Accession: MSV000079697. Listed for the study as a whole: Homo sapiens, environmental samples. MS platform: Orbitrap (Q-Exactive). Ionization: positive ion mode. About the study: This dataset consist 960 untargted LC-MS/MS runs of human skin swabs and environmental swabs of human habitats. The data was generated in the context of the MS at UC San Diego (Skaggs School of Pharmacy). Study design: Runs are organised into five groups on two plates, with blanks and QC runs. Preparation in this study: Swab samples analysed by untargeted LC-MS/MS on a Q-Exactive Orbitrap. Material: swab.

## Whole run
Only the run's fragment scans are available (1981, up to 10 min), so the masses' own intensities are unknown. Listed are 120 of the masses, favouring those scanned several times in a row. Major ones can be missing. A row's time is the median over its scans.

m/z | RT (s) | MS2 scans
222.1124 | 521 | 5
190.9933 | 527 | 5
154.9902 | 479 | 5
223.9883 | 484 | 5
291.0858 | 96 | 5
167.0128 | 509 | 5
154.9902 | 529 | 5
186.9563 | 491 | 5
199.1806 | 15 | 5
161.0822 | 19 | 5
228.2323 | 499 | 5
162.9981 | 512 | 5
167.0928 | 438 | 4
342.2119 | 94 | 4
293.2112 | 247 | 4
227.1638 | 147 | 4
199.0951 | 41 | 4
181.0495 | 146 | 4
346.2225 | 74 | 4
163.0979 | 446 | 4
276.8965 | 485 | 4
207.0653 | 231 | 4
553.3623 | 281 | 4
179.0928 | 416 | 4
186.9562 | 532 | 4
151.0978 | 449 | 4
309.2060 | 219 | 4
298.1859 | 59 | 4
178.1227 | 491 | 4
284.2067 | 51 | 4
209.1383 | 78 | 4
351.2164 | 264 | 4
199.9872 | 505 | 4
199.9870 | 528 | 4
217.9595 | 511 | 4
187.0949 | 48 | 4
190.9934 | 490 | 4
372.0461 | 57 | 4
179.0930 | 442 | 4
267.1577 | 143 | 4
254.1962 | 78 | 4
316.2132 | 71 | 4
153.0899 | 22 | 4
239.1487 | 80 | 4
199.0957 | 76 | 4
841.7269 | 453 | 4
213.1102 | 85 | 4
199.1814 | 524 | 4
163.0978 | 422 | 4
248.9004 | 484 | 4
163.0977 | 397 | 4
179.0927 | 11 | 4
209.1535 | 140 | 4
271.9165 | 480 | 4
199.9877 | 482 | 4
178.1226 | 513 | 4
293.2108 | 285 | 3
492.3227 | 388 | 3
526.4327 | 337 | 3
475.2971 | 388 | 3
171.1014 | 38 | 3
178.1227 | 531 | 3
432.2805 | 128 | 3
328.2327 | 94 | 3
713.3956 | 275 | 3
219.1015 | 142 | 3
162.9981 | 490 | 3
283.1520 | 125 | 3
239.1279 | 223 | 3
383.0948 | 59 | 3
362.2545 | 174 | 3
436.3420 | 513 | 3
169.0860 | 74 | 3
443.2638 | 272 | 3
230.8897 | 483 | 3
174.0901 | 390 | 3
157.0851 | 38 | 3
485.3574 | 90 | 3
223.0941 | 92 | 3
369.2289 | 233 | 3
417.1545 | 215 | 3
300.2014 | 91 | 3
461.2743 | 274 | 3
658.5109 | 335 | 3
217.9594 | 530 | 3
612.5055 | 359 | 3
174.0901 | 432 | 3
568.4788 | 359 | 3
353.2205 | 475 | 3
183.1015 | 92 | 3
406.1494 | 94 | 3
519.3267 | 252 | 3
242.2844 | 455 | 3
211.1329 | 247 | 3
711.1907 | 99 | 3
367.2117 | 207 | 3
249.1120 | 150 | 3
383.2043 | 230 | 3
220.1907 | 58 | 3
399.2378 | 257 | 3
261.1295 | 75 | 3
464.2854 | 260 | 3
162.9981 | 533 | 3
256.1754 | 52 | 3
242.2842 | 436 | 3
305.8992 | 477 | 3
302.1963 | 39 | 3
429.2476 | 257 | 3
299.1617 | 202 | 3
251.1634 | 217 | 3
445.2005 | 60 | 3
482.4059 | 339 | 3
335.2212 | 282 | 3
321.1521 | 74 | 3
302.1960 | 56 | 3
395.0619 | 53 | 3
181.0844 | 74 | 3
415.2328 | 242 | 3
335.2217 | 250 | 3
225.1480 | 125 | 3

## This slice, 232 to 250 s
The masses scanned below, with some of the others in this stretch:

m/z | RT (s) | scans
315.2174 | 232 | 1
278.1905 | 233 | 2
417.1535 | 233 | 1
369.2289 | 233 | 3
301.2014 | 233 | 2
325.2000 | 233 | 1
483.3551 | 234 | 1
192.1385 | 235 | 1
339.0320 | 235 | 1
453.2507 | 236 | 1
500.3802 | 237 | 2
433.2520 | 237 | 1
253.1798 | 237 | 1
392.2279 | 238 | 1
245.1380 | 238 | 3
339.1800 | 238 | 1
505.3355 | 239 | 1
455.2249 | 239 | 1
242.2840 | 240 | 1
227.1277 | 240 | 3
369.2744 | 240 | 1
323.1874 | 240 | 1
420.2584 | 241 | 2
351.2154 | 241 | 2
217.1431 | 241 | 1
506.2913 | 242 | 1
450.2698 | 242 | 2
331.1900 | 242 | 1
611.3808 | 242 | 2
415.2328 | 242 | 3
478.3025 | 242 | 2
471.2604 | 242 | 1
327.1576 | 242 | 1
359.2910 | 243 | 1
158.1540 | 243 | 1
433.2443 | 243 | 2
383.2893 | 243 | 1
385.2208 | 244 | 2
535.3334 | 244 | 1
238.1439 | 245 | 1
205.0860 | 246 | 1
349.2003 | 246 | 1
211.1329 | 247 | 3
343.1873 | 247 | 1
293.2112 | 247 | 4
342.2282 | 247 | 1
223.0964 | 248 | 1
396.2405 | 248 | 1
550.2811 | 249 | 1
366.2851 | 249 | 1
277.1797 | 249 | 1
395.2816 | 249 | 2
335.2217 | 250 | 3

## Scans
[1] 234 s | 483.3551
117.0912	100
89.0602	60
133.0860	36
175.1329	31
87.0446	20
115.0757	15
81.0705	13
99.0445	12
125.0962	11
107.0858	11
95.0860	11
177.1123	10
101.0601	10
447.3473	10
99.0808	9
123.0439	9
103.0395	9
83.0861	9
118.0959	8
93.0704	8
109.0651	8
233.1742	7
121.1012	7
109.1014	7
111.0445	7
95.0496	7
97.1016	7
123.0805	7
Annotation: [M+H]+ of C24H50O9; a weak lead is PPG (8), CC(O)COC(C)COC(C)COC(C)COC(C)COC(C)COC(C)COC(C)CO or something close to it. This scan alone may not settle the call. Confidence 0.70.
Peak assignments: m/z 81.0705 C6H9+ | m/z 83.0861 C6H11+ | m/z 87.0446 C4H7O2+ | m/z 89.0602 C4H9O2+ | m/z 93.0704 C7H9+ | m/z 95.0496 C6H7O+ | m/z 95.0860 C7H11+ | m/z 97.1016 C7H13+ | m/z 99.0445 C5H7O2+ | m/z 99.0808 C6H11O+ | m/z 101.0601 C5H9O2+ | m/z 103.0395 C4H7O3+ | m/z 107.0858 C8H11+ | m/z 109.0651 C7H9O+ | m/z 109.1014 C8H13+ | m/z 111.0445 C6H7O2+ | m/z 115.0757 C6H11O2+ | m/z 117.0912 C6H13O2+ | m/z 121.1012 C9H13+ | m/z 123.0439 C7H7O2+ | m/z 123.0805 C8H11O+ | m/z 125.0962 C8H13O+ | m/z 175.1329 C9H19O3+ | m/z 233.1742 C12H25O4+
Possible structures for C24H50O9 [M+H]+ (probability): PPG (8), CC(O)COC(C)COC(C)COC(C)COC(C)COC(C)COC(C)COC(C)CO (0.39) | none of these (0.61)

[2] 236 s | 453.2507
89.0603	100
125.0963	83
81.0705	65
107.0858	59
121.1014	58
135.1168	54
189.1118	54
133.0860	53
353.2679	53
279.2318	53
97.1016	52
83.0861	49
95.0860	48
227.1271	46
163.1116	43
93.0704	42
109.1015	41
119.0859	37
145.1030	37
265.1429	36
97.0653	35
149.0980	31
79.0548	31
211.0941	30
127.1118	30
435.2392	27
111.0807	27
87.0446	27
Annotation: Best ion formula, uncertain: C24H37O8+. Another ion of the same compound would help confirm this. Confidence 0.84.
Peak assignments: m/z 79.0548 C6H7+ | m/z 81.0705 C6H9+ | m/z 83.0861 C6H11+ | m/z 87.0446 C4H7O2+ | m/z 89.0603 C4H9O2+ | m/z 93.0704 C7H9+ | m/z 95.0860 C7H11+ | m/z 97.0653 C6H9O+ | m/z 97.1016 C7H13+ | m/z 107.0858 C8H11+ | m/z 109.1015 C8H13+ | m/z 111.0807 C7H11O+ | m/z 119.0859 C9H11+ | m/z 121.1014 C9H13+ | m/z 125.0963 C8H13O+ | m/z 127.1118 C8H15O+ | m/z 135.1168 C10H15+ | m/z 163.1116 C11H15O+ | m/z 189.1118 C9H17O4+ | m/z 227.1271 C12H19O4+ | m/z 265.1429 C15H21O4+ | m/z 279.2318 C18H31O2+ | m/z 353.2679 C21H37O4+ (C3O4 lost) | m/z 435.2392 C24H35O7+ (H2O lost)

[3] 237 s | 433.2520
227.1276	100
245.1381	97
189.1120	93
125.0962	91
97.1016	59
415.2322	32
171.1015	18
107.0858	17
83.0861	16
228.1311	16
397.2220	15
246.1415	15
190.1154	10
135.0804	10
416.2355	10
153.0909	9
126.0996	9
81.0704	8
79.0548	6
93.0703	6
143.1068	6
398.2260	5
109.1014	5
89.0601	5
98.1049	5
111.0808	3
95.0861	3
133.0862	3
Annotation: Probably not a sample metabolite as such: magnesium adduct ion, MgC18H39N3O5S+. Confidence 0.54.

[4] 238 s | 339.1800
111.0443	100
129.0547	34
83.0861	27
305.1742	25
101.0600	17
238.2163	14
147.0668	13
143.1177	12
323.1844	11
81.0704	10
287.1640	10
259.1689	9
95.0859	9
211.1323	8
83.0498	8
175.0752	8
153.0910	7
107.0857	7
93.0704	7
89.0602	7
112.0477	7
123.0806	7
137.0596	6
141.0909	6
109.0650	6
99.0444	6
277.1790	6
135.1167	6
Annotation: Best ion formula, uncertain: C18H27O6+. Confidence 0.79.
Peak assignments: m/z 81.0704 C6H9+ | m/z 83.0498 C5H7O+ | m/z 83.0861 C6H11+ | m/z 89.0602 C4H9O2+ | m/z 93.0704 C7H9+ | m/z 95.0859 C7H11+ | m/z 99.0444 C5H7O2+ | m/z 101.0600 C5H9O2+ | m/z 107.0857 C8H11+ | m/z 109.0650 C7H9O+ | m/z 111.0443 C6H7O2+ | m/z 123.0806 C8H11O+ | m/z 129.0547 C6H9O3+ | m/z 135.1167 C10H15+ | m/z 137.0596 C8H9O2+ | m/z 141.0909 C8H13O2+ | m/z 153.0910 C9H13O2+ | m/z 175.0752 C11H11O2+ | m/z 211.1323 C12H19O3+ | m/z 259.1689 C17H23O2+ (CH4O4 lost)

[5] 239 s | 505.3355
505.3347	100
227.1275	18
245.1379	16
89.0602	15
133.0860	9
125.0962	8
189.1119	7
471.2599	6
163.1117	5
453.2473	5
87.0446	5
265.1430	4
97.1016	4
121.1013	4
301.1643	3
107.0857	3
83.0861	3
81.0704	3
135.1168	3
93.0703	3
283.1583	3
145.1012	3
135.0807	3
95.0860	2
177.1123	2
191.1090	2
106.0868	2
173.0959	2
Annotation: Elutes with scan 1, and together they fit one molecule, C24H50O9, as [M+H]+ there and [M+Na]+ here. So this ion is probably C24H50NaO9+.
Peak assignments: m/z 81.0704 C6H9+ | m/z 83.0861 C6H11+ | m/z 87.0446 C4H7O2+ | m/z 89.0602 C4H9O2+ | m/z 93.0703 C7H9+ | m/z 95.0860 C7H11+ | m/z 97.1016 C7H13+ | m/z 107.0857 C8H11+ | m/z 121.1013 C9H13+ | m/z 125.0962 C8H13O+ | m/z 135.0807 C9H11O+ | m/z 135.1168 C10H15+ | m/z 145.1012 C11H13+ | m/z 163.1117 C11H15O+ | m/z 173.0959 C12H13O+ | m/z 189.1119 C9H17O4+ | m/z 227.1275 C12H19O4+ | m/z 245.1379 C12H21O5+ | m/z 301.1643 C13H26NaO6+ | m/z 505.3347 C24H50NaO9+ precursor

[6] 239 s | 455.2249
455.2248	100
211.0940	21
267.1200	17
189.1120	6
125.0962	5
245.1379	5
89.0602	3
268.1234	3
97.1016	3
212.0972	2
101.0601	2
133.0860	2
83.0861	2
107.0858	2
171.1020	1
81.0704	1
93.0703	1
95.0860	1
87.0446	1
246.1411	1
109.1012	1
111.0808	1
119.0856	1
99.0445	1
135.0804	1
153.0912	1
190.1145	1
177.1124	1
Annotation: Best ion formula, uncertain: C21H36NaO9+.
Peak assignments: m/z 81.0704 C6H9+ | m/z 83.0861 C6H11+ | m/z 87.0446 C4H7O2+ | m/z 89.0602 C4H9O2+ | m/z 93.0703 C7H9+ | m/z 95.0860 C7H11+ | m/z 97.1016 C7H13+ | m/z 101.0601 C5H9O2+ | m/z 107.0858 C8H11+ | m/z 109.1012 C8H13+ | m/z 125.0962 C8H13O+ | m/z 171.1020 C9H15O3+ | m/z 189.1120 C9H17O4+ | m/z 211.0940 C9H16NaO4+ | m/z 267.1200 C12H20NaO5+ | m/z 455.2248 C21H36NaO9+ precursor

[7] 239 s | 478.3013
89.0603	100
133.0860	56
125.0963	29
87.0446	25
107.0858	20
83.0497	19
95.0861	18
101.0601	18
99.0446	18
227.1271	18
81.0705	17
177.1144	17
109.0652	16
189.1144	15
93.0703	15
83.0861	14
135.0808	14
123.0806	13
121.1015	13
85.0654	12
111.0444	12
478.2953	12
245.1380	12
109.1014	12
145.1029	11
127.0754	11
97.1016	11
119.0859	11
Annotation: Ion C23H44NO9+, likely [M+NH4]+ of C23H40O9; structure open. This scan alone may not settle the call. Confidence 0.88.
Peak assignments: m/z 81.0705 C6H9+ | m/z 83.0497 C5H7O+ | m/z 83.0861 C6H11+ | m/z 85.0654 C5H9O+ | m/z 87.0446 C4H7O2+ | m/z 89.0603 C4H9O2+ | m/z 93.0703 C7H9+ | m/z 95.0861 C7H11+ | m/z 97.1016 C7H13+ | m/z 99.0446 C5H7O2+ | m/z 101.0601 C5H9O2+ | m/z 107.0858 C8H11+ | m/z 109.0652 C7H9O+ | m/z 109.1014 C8H13+ | m/z 111.0444 C6H7O2+ | m/z 119.0859 C9H11+ | m/z 121.1015 C9H13+ | m/z 123.0806 C8H11O+ | m/z 125.0963 C8H13O+ | m/z 127.0754 C7H11O2+ | m/z 135.0808 C9H11O+ | m/z 189.1144 C12H15NO+• | m/z 245.1380 C12H21O5+

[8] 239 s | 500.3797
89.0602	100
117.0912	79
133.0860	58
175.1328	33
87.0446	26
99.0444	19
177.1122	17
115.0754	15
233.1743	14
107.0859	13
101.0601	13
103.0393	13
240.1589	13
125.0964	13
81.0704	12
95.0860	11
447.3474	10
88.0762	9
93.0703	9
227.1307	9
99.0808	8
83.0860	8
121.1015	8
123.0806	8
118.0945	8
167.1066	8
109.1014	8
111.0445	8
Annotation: Elutes with scan 1, and the two masses fit one molecule, C24H50O9, as [M+H]+ there and [M+NH4]+ here. The ion is then C24H54NO9+.
Peak assignments: m/z 81.0704 C6H9+ | m/z 83.0860 C6H11+ | m/z 87.0446 C4H7O2+ | m/z 89.0602 C4H9O2+ | m/z 93.0703 C7H9+ | m/z 95.0860 C7H11+ | m/z 99.0444 C5H7O2+ | m/z 99.0808 C6H11O+ | m/z 101.0601 C5H9O2+ | m/z 103.0393 C4H7O3+ | m/z 107.0859 C8H11+ | m/z 109.1014 C8H13+ | m/z 111.0445 C6H7O2+ | m/z 115.0754 C6H11O2+ | m/z 117.0912 C6H13O2+ | m/z 121.1015 C9H13+ | m/z 123.0806 C8H11O+ | m/z 125.0964 C8H13O+ | m/z 167.1066 C10H15O2+ | m/z 175.1328 C9H19O3+ | m/z 233.1743 C12H25O4+ | m/z 240.1589 C13H22NO3+
Possible structures for C24H50O9 [M+NH4]+ (probability): PPG (8), CC(O)COC(C)COC(C)COC(C)COC(C)COC(C)COC(C)COC(C)CO (0.10) | none of these (0.90)

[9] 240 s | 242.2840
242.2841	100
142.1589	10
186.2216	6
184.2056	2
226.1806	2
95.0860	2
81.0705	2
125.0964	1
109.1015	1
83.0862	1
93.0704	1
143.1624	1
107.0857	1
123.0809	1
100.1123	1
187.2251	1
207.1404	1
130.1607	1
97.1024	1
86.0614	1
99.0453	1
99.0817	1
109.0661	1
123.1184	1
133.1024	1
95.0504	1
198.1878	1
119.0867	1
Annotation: Tentatively Tetrabutylammonium, CCCC[N+](CCCC)(CCCC)CCCC (C16H36N, [M]+). Confidence 0.61.
Peak assignments: m/z 83.0862 C6H11+ | m/z 97.1024 C7H13+ | m/z 100.1123 C6H14N+ | m/z 142.1589 C9H20N+ | m/z 184.2056 C12H26N+ (C4H10 lost) | m/z 186.2216 C12H28N+ (C4H8 lost) | m/z 242.2841 C16H36N+ precursor
Possible structures for C16H36N [M]+ (probability): Tetrabutylammonium, CCCC[N+](CCCC)(CCCC)CCCC (0.61) | dibutyl-bis(2-methylpropyl)azanium, CCCC[N+](CCCC)(CC(C)C)CC(C)C (0.06) | tributyl(2-methylpropyl)azanium, CCCC[N+](CCCC)(CCCC)CC(C)C (0.05) | none of these (0.28)

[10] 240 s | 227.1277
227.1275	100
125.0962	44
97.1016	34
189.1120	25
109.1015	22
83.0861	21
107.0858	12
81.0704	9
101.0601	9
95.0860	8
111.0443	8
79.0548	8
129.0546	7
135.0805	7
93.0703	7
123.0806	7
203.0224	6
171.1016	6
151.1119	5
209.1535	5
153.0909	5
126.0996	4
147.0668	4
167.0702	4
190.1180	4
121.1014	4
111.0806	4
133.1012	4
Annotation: The ion is C12H19O4+. Possibly formed in the source. Confidence 1.00.
Peak assignments: m/z 79.0548 C6H7+ | m/z 81.0704 C6H9+ | m/z 83.0861 C6H11+ | m/z 93.0703 C7H9+ | m/z 95.0860 C7H11+ | m/z 97.1016 C7H13+ | m/z 101.0601 C5H9O2+ | m/z 107.0858 C8H11+ | m/z 109.1015 C8H13+ | m/z 111.0443 C6H7O2+ | m/z 111.0806 C7H11O+ | m/z 121.1014 C9H13+ | m/z 123.0806 C8H11O+ | m/z 125.0962 C8H13O+ | m/z 129.0546 C6H9O3+ (C6H10O lost) | m/z 135.0805 C9H11O+ (C3H8O3 lost) | m/z 151.1119 C10H15O+ (C2H4O3 lost) | m/z 153.0909 C9H13O2+ (C3H6O2 lost) | m/z 167.0702 C9H11O3+ (C3H8O lost) | m/z 171.1016 C9H15O3+ (C3H4O lost) | m/z 189.1120 C9H17O4+ (C3H2 lost) | m/z 227.1275 C12H19O4+ precursor

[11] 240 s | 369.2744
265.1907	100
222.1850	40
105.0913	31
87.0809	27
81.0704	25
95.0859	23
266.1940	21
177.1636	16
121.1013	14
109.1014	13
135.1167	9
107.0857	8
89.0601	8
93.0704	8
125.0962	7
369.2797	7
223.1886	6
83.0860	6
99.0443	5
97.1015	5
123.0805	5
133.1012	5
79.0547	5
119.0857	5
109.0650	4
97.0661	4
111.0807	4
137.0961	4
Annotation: Best ion formula, uncertain: C20H37N2O4+. Confidence 0.65.
Peak assignments: m/z 79.0547 C6H7+ | m/z 81.0704 C6H9+ | m/z 83.0860 C6H11+ | m/z 87.0809 C5H11O+ | m/z 93.0704 C7H9+ | m/z 95.0859 C7H11+ | m/z 97.1015 C7H13+ | m/z 99.0443 C5H7O2+ | m/z 105.0913 C5H13O2+ | m/z 107.0857 C8H11+ | m/z 109.0650 C7H9O+ | m/z 109.1014 C8H13+ | m/z 111.0807 C7H11O+ | m/z 119.0857 C9H11+ | m/z 121.1013 C9H13+ | m/z 123.0805 C8H11O+ | m/z 125.0962 C8H13O+ | m/z 135.1167 C10H15+ | m/z 177.1636 C13H21+ | m/z 222.1850 C14H24NO+ | m/z 265.1907 C15H25N2O2+ | m/z 369.2797 C20H37N2O4+ precursor

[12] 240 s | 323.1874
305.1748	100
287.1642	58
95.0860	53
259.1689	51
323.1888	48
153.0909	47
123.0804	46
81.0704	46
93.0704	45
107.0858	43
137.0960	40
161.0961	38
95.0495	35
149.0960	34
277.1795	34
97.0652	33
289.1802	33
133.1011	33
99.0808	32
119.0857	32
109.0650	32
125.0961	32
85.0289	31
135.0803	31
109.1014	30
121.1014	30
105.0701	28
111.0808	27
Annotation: Fragments with one fitting formula: 121.1014 C9H13+, 119.0857 C9H11+, 111.0808 C7H11O+, 109.1014 C8H13+, 107.0858 C8H11+, 105.0701 C8H9+, 99.0808 C6H11O+, 97.0652 C6H9O+, 95.0860 C7H11+, 95.0495 C6H7O+, 93.0704 C7H9+, 85.0289 C4H5O2+, 81.0704 C6H9+.

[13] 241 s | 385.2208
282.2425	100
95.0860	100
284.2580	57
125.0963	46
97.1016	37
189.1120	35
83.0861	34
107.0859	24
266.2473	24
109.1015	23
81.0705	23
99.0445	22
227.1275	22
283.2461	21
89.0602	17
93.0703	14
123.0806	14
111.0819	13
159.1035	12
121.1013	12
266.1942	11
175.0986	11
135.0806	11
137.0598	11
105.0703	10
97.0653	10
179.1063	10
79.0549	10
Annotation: Fragments with one fitting formula: 121.1013 C9H13+, 109.1015 C8H13+, 107.0859 C8H11+, 105.0703 C8H9+, 99.0445 C5H7O2+, 97.1016 C7H13+, 97.0653 C6H9O+, 95.0860 C7H11+, 93.0703 C7H9+, 89.0602 C4H9O2+, 83.0861 C6H11+, 81.0705 C6H9+, 79.0549 C6H7+. Often a marker: 89.0602 (polyethylene glycol unit); isomers are possible.

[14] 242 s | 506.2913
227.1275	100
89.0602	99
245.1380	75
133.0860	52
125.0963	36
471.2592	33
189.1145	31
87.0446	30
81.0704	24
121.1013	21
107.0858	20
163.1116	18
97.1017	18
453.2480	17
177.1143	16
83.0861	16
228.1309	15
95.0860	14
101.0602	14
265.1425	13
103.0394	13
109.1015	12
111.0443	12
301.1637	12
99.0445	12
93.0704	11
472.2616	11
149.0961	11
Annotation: Fragments with one fitting formula: 121.1013 C9H13+, 111.0443 C6H7O2+, 109.1015 C8H13+, 107.0858 C8H11+, 103.0394 C4H7O3+, 101.0602 C5H9O2+, 99.0445 C5H7O2+, 97.1017 C7H13+, 95.0860 C7H11+, 93.0704 C7H9+, 89.0602 C4H9O2+, 87.0446 C4H7O2+, 83.0861 C6H11+, 81.0704 C6H9+. Often a marker: 89.0602 (polyethylene glycol unit); isomers are possible.

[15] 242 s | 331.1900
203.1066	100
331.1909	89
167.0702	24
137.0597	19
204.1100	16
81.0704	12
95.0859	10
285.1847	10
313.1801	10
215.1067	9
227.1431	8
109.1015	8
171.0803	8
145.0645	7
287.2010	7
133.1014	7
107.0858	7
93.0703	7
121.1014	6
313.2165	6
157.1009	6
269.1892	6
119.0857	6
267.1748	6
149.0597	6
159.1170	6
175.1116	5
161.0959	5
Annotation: [M+H]+ of C20H26O4; a weak lead is 15-Hydroxy-7-oxodehydroabietic acid, CC(C)(O)c1ccc2c(c1)C(=O)CC1C(C)(C(=O)O)CCCC21C or something close to it. Confidence 0.54.
Peak assignments: m/z 81.0704 C6H9+ | m/z 93.0703 C7H9+ | m/z 95.0859 C7H11+ | m/z 107.0858 C8H11+ | m/z 109.1015 C8H13+ | m/z 119.0857 C9H11+ | m/z 121.1014 C9H13+ | m/z 137.0597 C8H9O2+ | m/z 145.0645 C10H9O+ | m/z 149.0597 C9H9O2+ | m/z 157.1009 C12H13+ | m/z 159.1170 C12H15+ | m/z 161.0959 C11H13O+ | m/z 167.0702 C9H11O3+ | m/z 171.0803 C12H11O+ | m/z 175.1116 C12H15O+ | m/z 203.1066 C13H15O2+ | m/z 215.1067 C14H15O2+ | m/z 227.1431 C16H19O+ | m/z 267.1748 C19H23O+ (CH2O2 + H2O lost) | m/z 269.1892 C19H25O+ (CH2O3 lost) | m/z 285.1847 C19H25O2+ (CH2O2 lost) | m/z 287.2010 C19H27O2+ (CO2 lost) | m/z 313.1801 C20H25O3+ (H2O lost) | m/z 331.1909 C20H27O4+ precursor
Possible structures for C20H26O4 [M+H]+ (probability): 15-Hydroxy-7-oxodehydroabietic acid, CC(C)(O)c1ccc2c(c1)C(=O)CC1C(C)(C(=O)O)CCCC21C (0.20) | none of these (0.80)

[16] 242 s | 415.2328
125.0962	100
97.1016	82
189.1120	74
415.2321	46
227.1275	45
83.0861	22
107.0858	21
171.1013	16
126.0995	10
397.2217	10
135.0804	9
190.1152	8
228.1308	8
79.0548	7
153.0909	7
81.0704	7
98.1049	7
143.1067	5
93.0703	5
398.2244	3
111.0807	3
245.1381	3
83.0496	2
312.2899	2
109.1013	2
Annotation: The ion is C21H35O8+. Confidence 0.94.
Peak assignments: m/z 79.0548 C6H7+ | m/z 81.0704 C6H9+ | m/z 83.0861 C6H11+ | m/z 93.0703 C7H9+ | m/z 97.1016 C7H13+ | m/z 107.0858 C8H11+ | m/z 125.0962 C8H13O+ | m/z 135.0804 C9H11O+ | m/z 143.1067 C8H15O2+ | m/z 153.0909 C9H13O2+ | m/z 171.1013 C9H15O3+ | m/z 189.1120 C9H17O4+ | m/z 227.1275 C12H19O4+ | m/z 397.2217 C21H33O7+ (H2O lost) | m/z 415.2321 C21H35O8+ precursor

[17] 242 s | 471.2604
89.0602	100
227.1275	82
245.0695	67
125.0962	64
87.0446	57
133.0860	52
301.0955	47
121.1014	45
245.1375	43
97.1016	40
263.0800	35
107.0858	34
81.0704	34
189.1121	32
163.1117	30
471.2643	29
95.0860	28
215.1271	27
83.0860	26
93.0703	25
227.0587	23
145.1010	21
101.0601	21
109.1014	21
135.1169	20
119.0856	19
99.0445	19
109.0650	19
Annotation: Best ion formula, uncertain: C24H39O9+. Confidence 0.56.
Peak assignments: m/z 81.0704 C6H9+ | m/z 83.0860 C6H11+ | m/z 87.0446 C4H7O2+ | m/z 89.0602 C4H9O2+ | m/z 93.0703 C7H9+ | m/z 95.0860 C7H11+ | m/z 97.1016 C7H13+ | m/z 99.0445 C5H7O2+ | m/z 101.0601 C5H9O2+ | m/z 107.0858 C8H11+ | m/z 109.0650 C7H9O+ | m/z 109.1014 C8H13+ | m/z 119.0856 C9H11+ | m/z 121.1014 C9H13+ | m/z 125.0962 C8H13O+ | m/z 135.1169 C10H15+ | m/z 145.1010 C11H13+ | m/z 163.1117 C11H15O+ | m/z 189.1121 C9H17O4+ | m/z 227.1275 C12H19O4+ | m/z 471.2643 C24H39O9+ precursor

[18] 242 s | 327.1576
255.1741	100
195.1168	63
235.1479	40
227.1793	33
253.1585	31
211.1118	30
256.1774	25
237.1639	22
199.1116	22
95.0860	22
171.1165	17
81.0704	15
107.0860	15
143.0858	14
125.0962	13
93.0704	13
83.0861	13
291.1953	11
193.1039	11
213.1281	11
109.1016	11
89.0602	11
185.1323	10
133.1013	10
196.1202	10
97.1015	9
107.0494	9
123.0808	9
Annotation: Candidate ion formulas, none certain: C20H23O4+ 0.36. Neutral losses: C2H2O3 to 253.1585, C5H8O4 to 195.1168. Fragments with one fitting formula: 171.1165 C13H15+, 143.0858 C11H11+, 123.0808 C8H11O+, 109.1016 C8H13+, 107.0860 C8H11+, 97.1015 C7H13+, 95.0860 C7H11+, 93.0704 C7H9+, 89.0602 C4H9O2+, 83.0861 C6H11+, 81.0704 C6H9+.

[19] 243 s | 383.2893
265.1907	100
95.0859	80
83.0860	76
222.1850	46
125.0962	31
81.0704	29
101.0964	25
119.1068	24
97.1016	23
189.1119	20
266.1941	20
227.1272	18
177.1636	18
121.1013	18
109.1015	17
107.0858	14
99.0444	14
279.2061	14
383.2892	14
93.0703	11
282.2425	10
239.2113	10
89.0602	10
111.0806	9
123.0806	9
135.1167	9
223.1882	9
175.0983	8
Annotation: Ion C21H39N2O4+, likely [M+H]+ of C21H38N2O4; structure open. Confidence 0.84.
Peak assignments: m/z 81.0704 C6H9+ | m/z 83.0860 C6H11+ | m/z 93.0703 C7H9+ | m/z 95.0859 C7H11+ | m/z 97.1016 C7H13+ | m/z 99.0444 C5H7O2+ | m/z 101.0964 C6H13O+ | m/z 107.0858 C8H11+ | m/z 109.1015 C8H13+ | m/z 111.0806 C7H11O+ | m/z 119.1068 C6H15O2+ | m/z 121.1013 C9H13+ | m/z 123.0806 C8H11O+ | m/z 125.0962 C8H13O+ | m/z 135.1167 C10H15+ | m/z 177.1636 C13H21+ | m/z 189.1119 C9H17O4+ | m/z 222.1850 C14H24NO+ | m/z 227.1272 C12H19O4+ | m/z 239.2113 C14H27N2O+ | m/z 265.1907 C15H25N2O2+ | m/z 279.2061 C16H27N2O2+ | m/z 282.2425 C17H32NO2+ | m/z 383.2892 C21H39N2O4+ precursor

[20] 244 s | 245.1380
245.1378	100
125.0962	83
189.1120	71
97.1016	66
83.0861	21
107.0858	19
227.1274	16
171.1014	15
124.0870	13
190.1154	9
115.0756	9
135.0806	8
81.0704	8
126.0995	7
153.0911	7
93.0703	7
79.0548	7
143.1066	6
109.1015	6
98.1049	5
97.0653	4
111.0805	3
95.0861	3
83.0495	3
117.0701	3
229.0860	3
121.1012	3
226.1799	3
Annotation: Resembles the [M+H]+ spectrum of Diethyl 2-methyl-3-oxosuccinate (CCOC(=O)C(=O)C(C)C(=O)OCC, m/z 203.0914); the precursor differs by +C3H6. So [M+H]+ of C12H20O5. The link is tentative.
Peak assignments: m/z 79.0548 C6H7+ | m/z 81.0704 C6H9+ | m/z 83.0861 C6H11+ | m/z 93.0703 C7H9+ | m/z 97.1016 C7H13+ | m/z 107.0858 C8H11+ | m/z 109.1015 C8H13+ | m/z 111.0805 C7H11O+ | m/z 121.1012 C9H13+ | m/z 125.0962 C8H13O+ | m/z 135.0806 C9H11O+ | m/z 153.0911 C9H13O2+ (C3H8O3 lost) | m/z 171.1014 C9H15O3+ (C3H6O2 lost) | m/z 189.1120 C9H17O4+ (C3H4O lost) | m/z 245.1378 C12H21O5+ precursor

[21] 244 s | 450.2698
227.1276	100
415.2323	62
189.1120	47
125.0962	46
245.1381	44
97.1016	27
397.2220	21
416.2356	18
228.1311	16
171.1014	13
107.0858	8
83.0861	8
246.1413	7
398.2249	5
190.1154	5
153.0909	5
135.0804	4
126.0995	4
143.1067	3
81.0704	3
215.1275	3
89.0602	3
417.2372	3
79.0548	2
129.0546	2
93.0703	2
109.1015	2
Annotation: Best ion formula, uncertain: C21H40NO9+.
Peak assignments: m/z 83.0861 C6H11+ | m/z 97.1016 C7H13+ | m/z 107.0858 C8H11+ | m/z 125.0962 C8H13O+ | m/z 135.0804 C9H11O+ | m/z 153.0909 C9H13O2+ | m/z 171.1014 C9H15O3+ | m/z 189.1120 C9H17O4+ | m/z 227.1276 C12H19O4+ | m/z 245.1381 C12H21O5+ | m/z 397.2220 C21H33O7+ (2 H2O + NH3 lost) | m/z 415.2323 C21H35O8+ (H2O + NH3 lost)

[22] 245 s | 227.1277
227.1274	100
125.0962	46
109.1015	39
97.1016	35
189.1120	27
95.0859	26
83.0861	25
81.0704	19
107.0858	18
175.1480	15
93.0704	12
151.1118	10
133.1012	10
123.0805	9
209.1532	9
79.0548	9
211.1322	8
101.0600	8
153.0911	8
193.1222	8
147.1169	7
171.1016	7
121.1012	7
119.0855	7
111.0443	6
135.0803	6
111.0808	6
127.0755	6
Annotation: The ion is C12H19O4+. Possibly formed in the source. Confidence 0.99.
Peak assignments: m/z 79.0548 C6H7+ | m/z 81.0704 C6H9+ | m/z 83.0861 C6H11+ | m/z 93.0704 C7H9+ | m/z 95.0859 C7H11+ | m/z 97.1016 C7H13+ | m/z 101.0600 C5H9O2+ | m/z 107.0858 C8H11+ | m/z 109.1015 C8H13+ | m/z 111.0443 C6H7O2+ | m/z 111.0808 C7H11O+ | m/z 119.0855 C9H11+ | m/z 121.1012 C9H13+ | m/z 123.0805 C8H11O+ | m/z 125.0962 C8H13O+ | m/z 127.0755 C7H11O2+ | m/z 135.0803 C9H11O+ (C3H8O3 lost) | m/z 147.1169 C11H15+ (CH4O4 lost) | m/z 151.1118 C10H15O+ (C2H4O3 lost) | m/z 153.0911 C9H13O2+ (C3H6O2 lost) | m/z 171.1016 C9H15O3+ (C3H4O lost) | m/z 189.1120 C9H17O4+ (C3H2 lost) | m/z 227.1274 C12H19O4+ precursor

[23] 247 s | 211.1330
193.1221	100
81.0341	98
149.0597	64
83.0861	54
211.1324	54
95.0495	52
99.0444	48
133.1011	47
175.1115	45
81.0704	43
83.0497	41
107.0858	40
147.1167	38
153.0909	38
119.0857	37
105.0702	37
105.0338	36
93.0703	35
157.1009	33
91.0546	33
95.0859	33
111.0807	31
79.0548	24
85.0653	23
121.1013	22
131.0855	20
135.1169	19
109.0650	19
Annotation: The ion is C12H19O3+. Confidence 1.00.
Peak assignments: m/z 79.0548 C6H7+ | m/z 81.0341 C5H5O+ | m/z 81.0704 C6H9+ | m/z 83.0497 C5H7O+ | m/z 83.0861 C6H11+ | m/z 85.0653 C5H9O+ | m/z 91.0546 C7H7+ | m/z 93.0703 C7H9+ | m/z 95.0495 C6H7O+ | m/z 95.0859 C7H11+ | m/z 99.0444 C5H7O2+ | m/z 105.0338 C7H5O+ | m/z 105.0702 C8H9+ | m/z 107.0858 C8H11+ | m/z 109.0650 C7H9O+ | m/z 111.0807 C7H11O+ | m/z 119.0857 C9H11+ (C3H8O3 lost) | m/z 121.1013 C9H13+ (C3H6O3 lost) | m/z 131.0855 C10H11+ | m/z 135.1169 C10H15+ (C2H4O3 lost) | m/z 147.1167 C11H15+ (CH2O2 + H2O lost) | m/z 149.0597 C9H9O2+ | m/z 153.0909 C9H13O2+ (C3H6O lost) | m/z 157.1009 C12H13+ (3 H2O lost) | m/z 175.1115 C12H15O+ (2 H2O lost) | m/z 193.1221 C12H17O2+ (H2O lost) | m/z 211.1324 C12H19O3+ precursor

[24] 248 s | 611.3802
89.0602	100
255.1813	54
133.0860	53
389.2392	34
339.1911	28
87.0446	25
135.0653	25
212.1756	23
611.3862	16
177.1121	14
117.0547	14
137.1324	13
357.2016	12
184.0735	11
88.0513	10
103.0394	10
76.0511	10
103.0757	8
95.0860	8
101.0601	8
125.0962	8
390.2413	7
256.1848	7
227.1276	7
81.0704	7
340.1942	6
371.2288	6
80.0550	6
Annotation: Fragments with one fitting formula: 137.1324 C10H17+, 117.0547 C5H9O3+, 103.0757 C5H11O2+, 103.0394 C4H7O3+, 101.0601 C5H9O2+, 95.0860 C7H11+, 89.0602 C4H9O2+, 87.0446 C4H7O2+, 81.0704 C6H9+. Often a marker: 89.0602 (polyethylene glycol unit); isomers are possible.

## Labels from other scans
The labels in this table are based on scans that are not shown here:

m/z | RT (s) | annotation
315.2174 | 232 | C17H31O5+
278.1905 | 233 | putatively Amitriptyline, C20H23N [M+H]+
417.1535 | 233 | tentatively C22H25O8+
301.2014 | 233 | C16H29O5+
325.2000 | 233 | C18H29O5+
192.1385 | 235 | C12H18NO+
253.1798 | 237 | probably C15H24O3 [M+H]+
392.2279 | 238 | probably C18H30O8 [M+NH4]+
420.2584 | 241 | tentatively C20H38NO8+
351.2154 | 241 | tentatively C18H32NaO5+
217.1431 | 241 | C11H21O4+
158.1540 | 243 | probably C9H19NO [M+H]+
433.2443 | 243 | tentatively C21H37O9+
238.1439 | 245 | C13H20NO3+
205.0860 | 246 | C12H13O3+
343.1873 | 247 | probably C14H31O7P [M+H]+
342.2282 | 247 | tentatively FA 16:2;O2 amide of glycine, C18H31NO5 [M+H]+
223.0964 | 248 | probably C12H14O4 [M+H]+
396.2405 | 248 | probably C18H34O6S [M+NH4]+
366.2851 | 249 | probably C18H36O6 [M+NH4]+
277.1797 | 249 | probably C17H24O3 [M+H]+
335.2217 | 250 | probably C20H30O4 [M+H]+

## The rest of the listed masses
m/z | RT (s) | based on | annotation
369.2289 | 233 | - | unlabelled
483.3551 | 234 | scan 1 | tentatively PPG (8) or an isomer, C24H50O9 [M+H]+, usually a lab contaminant
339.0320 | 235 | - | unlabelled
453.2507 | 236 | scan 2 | tentatively C24H37O8+
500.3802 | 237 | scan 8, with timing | probably [M+NH4]+ of the molecule that gives 483.3551 (tentatively PPG (8) or an isomer), usually a lab contaminant
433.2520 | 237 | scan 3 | probably a magnesium adduct ion
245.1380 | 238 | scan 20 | probably C12H20O5 [M+H]+
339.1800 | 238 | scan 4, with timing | probably [M+H-2H2O]+ of the molecule that gives 392.2279 (C18H30O8)
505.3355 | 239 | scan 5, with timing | probably [M+Na]+ of the molecule that gives 483.3551 (tentatively PPG (8) or an isomer), usually a lab contaminant
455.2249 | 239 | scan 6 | tentatively C21H36NaO9+
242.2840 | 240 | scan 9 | tentatively Tetrabutylammonium, C16H36N [M]+, usually a lab contaminant
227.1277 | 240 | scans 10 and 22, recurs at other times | C12H19O4+ (perhaps background, or a peak's tail)
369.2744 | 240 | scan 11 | tentatively C20H37N2O4+
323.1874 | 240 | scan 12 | unlabelled
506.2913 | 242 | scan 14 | unlabelled
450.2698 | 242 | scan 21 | tentatively C21H40NO9+
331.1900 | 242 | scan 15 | tentatively 15-Hydroxy-7-oxodehydroabietic acid or an isomer, C20H26O4 [M+H]+
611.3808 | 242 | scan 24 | unlabelled
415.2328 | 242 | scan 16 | C21H35O8+
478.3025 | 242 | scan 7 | probably C23H40O9 [M+NH4]+
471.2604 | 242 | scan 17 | tentatively C24H39O9+
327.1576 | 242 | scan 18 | unlabelled
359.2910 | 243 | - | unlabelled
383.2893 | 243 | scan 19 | probably C21H38N2O4 [M+H]+
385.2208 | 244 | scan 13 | unlabelled
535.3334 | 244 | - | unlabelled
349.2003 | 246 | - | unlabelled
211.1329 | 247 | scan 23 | C12H19O3+
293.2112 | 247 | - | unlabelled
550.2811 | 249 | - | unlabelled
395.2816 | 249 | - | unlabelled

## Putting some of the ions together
- At 234 s, 3 masses probably come from one molecule, tentatively PPG (8) or an isomer (C24H50O9), usually a lab contaminant: 483.3551 [M+H]+, 505.3355 [M+Na]+ and 500.3802 [M+NH4]+.
- At 238 s, 2 masses probably come from one molecule, C18H30O8: 392.2279 [M+NH4]+ and 339.1800 [M+H-2H2O]+.